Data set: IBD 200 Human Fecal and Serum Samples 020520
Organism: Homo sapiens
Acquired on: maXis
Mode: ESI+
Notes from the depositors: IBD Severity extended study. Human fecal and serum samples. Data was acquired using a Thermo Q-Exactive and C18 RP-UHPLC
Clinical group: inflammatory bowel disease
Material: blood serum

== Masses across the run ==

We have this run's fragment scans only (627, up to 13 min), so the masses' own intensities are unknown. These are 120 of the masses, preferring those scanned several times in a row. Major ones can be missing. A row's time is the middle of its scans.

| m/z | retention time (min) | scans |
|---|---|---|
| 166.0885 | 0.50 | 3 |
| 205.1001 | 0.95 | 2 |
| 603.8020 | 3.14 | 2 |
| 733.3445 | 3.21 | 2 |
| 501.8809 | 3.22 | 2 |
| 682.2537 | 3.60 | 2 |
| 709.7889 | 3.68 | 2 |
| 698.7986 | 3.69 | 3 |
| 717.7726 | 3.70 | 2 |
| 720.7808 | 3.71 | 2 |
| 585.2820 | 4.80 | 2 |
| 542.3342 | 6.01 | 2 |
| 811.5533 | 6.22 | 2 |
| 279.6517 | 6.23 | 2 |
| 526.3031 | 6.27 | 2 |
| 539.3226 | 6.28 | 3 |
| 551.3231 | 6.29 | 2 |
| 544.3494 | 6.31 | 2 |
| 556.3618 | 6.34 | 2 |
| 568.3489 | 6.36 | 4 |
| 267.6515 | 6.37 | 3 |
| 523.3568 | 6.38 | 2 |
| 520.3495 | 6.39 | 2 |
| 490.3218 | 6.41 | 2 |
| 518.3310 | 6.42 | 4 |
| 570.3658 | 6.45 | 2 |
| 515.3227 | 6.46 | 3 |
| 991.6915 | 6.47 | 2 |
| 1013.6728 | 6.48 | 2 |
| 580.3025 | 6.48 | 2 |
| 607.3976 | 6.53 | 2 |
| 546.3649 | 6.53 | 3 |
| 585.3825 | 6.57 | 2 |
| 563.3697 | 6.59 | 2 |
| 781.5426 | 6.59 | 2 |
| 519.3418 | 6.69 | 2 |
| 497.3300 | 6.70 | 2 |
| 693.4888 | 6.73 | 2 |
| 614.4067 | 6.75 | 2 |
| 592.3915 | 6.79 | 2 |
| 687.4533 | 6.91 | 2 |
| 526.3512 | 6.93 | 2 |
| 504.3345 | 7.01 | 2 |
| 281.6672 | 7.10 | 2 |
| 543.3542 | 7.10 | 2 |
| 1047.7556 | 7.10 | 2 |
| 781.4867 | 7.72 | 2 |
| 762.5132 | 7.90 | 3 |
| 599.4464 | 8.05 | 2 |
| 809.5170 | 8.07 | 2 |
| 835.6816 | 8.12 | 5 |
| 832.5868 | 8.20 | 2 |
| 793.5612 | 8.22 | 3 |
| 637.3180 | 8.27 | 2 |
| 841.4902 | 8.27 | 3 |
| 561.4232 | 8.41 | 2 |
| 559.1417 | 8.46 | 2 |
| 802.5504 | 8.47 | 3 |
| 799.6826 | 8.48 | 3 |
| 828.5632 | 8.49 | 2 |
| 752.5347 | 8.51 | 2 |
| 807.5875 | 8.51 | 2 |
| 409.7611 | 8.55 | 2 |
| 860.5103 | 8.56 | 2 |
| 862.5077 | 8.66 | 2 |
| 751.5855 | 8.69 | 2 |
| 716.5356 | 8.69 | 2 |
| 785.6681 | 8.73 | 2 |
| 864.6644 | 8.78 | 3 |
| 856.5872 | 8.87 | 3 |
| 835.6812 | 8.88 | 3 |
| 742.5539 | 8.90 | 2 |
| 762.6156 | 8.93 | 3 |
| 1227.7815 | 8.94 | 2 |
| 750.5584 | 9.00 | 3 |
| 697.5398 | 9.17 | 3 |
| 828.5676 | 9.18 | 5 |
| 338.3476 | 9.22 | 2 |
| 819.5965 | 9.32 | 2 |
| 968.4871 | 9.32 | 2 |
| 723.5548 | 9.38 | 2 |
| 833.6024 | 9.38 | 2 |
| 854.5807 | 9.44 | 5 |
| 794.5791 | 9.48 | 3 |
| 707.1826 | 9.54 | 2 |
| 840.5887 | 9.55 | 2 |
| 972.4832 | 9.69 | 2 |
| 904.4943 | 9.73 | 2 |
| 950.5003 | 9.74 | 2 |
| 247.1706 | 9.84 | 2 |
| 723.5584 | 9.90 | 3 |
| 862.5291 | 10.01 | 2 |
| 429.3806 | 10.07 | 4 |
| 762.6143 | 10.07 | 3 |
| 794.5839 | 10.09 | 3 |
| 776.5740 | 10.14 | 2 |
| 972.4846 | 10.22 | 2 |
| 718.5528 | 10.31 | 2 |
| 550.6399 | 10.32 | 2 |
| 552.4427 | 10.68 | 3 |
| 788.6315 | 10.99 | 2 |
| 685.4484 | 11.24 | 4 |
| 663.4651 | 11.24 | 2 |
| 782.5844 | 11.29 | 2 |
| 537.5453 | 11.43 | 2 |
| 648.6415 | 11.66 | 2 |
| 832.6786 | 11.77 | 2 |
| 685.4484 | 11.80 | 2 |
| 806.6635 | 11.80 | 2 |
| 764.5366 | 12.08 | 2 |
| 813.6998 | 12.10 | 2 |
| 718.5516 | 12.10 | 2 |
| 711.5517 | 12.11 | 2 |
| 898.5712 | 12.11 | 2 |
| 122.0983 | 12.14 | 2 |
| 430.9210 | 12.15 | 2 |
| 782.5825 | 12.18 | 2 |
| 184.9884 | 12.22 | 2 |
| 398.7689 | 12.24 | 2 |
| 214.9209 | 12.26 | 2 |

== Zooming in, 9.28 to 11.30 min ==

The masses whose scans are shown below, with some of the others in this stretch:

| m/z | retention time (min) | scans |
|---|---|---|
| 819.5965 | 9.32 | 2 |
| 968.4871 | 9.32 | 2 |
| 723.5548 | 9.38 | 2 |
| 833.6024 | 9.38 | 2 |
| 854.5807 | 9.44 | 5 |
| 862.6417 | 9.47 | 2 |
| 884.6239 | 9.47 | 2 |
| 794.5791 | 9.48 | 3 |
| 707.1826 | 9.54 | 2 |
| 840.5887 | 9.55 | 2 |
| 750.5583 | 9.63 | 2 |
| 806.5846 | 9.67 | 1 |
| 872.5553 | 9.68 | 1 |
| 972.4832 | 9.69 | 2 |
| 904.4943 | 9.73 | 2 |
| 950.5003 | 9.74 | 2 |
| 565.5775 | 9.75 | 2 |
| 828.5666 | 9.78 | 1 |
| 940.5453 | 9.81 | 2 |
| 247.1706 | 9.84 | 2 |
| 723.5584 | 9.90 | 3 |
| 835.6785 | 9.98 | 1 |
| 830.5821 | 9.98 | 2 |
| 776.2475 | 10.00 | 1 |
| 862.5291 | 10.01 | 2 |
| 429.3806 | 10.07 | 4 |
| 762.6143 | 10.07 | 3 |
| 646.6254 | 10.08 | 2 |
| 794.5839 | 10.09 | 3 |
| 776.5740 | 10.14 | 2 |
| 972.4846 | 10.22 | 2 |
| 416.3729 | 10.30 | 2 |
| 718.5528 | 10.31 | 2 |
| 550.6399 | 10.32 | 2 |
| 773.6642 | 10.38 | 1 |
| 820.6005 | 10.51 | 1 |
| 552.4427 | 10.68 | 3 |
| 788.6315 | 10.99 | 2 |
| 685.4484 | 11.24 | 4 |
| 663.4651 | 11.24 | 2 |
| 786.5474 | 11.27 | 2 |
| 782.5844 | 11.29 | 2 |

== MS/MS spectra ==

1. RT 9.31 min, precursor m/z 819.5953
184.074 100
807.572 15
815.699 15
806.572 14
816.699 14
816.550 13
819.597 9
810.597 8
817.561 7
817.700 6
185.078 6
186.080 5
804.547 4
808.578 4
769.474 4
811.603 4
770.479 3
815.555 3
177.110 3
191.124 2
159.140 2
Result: A weak lead: PC 36:2;O2, C44H84NO10P, [M+H]+. The selected precursor is its M+1 isotope peak.

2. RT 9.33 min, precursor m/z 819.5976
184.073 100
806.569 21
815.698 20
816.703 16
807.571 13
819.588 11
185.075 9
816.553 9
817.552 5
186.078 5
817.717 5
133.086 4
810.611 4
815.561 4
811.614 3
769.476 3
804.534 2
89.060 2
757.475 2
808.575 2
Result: A weak lead: PC 36:2;O2, C44H84NO10P, [M+H]+. The selected precursor is its M+1 isotope peak.

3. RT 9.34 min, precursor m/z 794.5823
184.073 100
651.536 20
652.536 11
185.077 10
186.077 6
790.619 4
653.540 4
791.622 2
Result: Ion C45H81NO8P+, likely [M+H]+ of C45H80NO8P; structure open. Class: Glycerophospholipids.

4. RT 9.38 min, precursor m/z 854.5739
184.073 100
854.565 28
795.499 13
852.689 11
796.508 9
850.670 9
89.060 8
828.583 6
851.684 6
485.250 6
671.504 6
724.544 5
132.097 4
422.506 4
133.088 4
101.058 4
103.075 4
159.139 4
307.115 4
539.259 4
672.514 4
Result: Best ion formula, uncertain: C48H82NNaO8P+.
Annotated peaks: m/z 101.058 C5H9O2+; m/z 103.075 C5H11O2+; m/z 795.499 C45H73NaO8P+ (loss of C3H9N); m/z 854.565 C48H82NNaO8P+ (precursor)

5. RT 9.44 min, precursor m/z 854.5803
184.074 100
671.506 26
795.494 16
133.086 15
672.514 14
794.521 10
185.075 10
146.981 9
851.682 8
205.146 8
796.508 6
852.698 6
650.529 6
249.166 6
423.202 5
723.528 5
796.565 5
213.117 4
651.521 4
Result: Ion formula C48H82NNaO8P+; adduct and structure open.
Annotated peaks: m/z 146.981 C2H5NaO4P+; m/z 249.166 C19H21+; m/z 795.494 C45H73NaO8P+ (loss of C3H9N)

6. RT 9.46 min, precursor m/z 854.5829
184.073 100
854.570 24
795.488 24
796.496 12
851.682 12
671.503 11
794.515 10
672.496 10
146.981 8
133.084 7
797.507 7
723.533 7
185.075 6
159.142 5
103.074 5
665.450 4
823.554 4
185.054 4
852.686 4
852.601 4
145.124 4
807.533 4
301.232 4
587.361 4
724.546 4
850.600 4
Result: Best ion formula, uncertain: C45H86NNaO10P+. Another ion of the same compound would help confirm this.
Annotated peaks: m/z 103.074 C5H11O2+; m/z 146.981 C2H5NaO4P+; m/z 665.450 C36H67NaO7P+; m/z 823.554 C44H81NaO10P+ (loss of CH5N)

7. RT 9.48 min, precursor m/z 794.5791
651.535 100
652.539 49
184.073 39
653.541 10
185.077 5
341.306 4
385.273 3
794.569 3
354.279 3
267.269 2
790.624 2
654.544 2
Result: Ion C45H81NO8P+, likely [M+H]+ of C45H80NO8P; structure open.

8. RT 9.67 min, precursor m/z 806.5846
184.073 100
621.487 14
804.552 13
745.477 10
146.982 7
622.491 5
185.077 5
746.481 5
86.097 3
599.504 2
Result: A weak lead: PC 35:1;O2, C43H84NO10P, [M+H]+.

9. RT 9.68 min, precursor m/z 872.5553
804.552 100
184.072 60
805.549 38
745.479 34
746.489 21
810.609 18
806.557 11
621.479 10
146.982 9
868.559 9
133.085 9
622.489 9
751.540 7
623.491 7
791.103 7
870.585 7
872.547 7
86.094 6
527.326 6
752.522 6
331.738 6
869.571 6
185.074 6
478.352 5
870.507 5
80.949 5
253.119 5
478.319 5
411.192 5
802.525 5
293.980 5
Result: A weak lead: PC 40:6, C48H84NO8P, [M+K]+.
Annotated peaks: m/z 805.549 C45H83KO7P+ (loss of C3HNO); m/z 872.547 C48H84KNO8P+ (precursor)

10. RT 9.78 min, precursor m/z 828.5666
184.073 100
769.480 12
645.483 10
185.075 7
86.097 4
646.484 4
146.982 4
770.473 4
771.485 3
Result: Best ion formula, uncertain: C45H83NO10P+.
Annotated peaks: m/z 86.097 C5H12N+

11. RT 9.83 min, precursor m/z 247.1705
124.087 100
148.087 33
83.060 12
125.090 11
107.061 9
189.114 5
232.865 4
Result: Best ion formula, uncertain: C12H19N6+.
Annotated peaks: m/z 83.060 C4H7N2+; m/z 107.061 C6H7N2+; m/z 124.087 C6H10N3+; m/z 148.087 C8H10N3+ (loss of C4H9N3); m/z 189.114 C10H13N4+ (loss of C2H6N2)

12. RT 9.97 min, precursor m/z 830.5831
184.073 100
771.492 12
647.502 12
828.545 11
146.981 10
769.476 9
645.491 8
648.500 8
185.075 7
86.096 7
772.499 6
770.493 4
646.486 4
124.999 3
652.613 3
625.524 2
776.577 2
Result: Best ion formula, uncertain: C45H85NO10P+.
Annotated peaks: m/z 86.096 C5H12N+

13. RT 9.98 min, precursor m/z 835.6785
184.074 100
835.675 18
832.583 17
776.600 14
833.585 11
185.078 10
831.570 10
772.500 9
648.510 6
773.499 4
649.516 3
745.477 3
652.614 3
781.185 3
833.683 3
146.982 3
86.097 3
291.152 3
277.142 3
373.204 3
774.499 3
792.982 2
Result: A weak lead: SM 44:5;O2, C49H91N2O6P, [M+H]+. This scan alone may not settle the call.
Annotated peaks: m/z 648.510 C39H71NO4P+; m/z 776.600 C46H83NO6P+ (loss of C3H9N); m/z 835.675 C49H92N2O6P+ (precursor)

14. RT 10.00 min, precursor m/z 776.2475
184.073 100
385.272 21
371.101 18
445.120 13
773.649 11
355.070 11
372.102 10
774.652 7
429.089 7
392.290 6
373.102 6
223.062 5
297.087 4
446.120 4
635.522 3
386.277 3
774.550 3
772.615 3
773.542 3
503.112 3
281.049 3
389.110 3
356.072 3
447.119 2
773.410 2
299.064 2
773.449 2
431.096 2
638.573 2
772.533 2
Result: Reads as siloxane background ion. This scan alone may not settle the call.

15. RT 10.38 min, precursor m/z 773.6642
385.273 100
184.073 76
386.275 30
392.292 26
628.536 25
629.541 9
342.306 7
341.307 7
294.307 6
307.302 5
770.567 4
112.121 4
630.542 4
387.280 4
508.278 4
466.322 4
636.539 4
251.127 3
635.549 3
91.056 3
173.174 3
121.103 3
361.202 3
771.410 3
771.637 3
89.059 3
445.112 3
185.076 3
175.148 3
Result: Probably SM 39:1;O2, C44H89N2O6P, as [M+H]+.
Annotated peaks: m/z 307.302 C21H39O+

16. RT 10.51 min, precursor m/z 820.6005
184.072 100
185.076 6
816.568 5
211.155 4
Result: Probably PC 36:1;O2, C44H86NO10P, as [M+H]+.

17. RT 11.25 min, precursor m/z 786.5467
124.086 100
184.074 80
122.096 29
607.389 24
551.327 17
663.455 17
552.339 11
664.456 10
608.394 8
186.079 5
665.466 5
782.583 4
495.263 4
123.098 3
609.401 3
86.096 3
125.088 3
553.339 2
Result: Best ion formula, uncertain: C46H77NO7P+. Another ion of the same compound would help confirm this.
Annotated peaks: m/z 122.096 C8H12N+; m/z 552.339 C30H51NO6P+; m/z 665.466 C42H66O4P+

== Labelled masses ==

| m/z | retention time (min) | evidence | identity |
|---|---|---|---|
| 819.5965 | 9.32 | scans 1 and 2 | perhaps an isotope peak of C44H85NO10P+ |
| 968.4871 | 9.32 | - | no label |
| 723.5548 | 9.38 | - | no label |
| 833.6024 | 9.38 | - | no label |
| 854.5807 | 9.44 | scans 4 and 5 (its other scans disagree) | tentatively C48H82NNaO8P+ |
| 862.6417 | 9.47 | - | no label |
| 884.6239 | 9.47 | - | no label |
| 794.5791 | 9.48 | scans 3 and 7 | probably C45H80NO8P [M+H]+ |
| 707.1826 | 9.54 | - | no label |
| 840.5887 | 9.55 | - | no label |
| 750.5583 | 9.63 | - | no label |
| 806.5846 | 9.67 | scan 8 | tentatively PC 35:1;O2, C43H84NO10P [M+H]+ |
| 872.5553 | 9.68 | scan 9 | tentatively PC 40:6, C48H84NO8P [M+K]+ |
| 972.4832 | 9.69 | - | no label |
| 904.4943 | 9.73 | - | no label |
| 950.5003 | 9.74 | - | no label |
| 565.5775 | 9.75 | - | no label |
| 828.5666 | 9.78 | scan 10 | tentatively C45H83NO10P+ |
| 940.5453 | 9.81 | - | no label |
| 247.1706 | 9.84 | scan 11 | tentatively C12H19N6+ |
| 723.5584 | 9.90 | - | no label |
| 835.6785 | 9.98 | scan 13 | tentatively SM 44:5;O2, C49H91N2O6P [M+H]+ |
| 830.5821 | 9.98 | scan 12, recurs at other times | tentatively C45H85NO10P+ (perhaps background, or a peak's tail) |
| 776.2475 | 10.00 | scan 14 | probably a siloxane background ion |
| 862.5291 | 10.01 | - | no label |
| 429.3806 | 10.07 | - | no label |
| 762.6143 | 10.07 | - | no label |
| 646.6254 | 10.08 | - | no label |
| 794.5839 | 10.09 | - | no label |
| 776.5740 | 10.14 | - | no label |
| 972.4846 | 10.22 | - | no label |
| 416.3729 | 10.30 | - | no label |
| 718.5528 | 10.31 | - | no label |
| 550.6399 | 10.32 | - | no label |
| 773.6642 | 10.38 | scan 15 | likely SM 39:1;O2, C44H89N2O6P [M+H]+ |
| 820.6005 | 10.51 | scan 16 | likely PC 36:1;O2, C44H86NO10P [M+H]+ |
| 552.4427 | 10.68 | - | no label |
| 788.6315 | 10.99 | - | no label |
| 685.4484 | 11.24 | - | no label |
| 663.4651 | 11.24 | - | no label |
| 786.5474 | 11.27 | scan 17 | tentatively C46H77NO7P+ |
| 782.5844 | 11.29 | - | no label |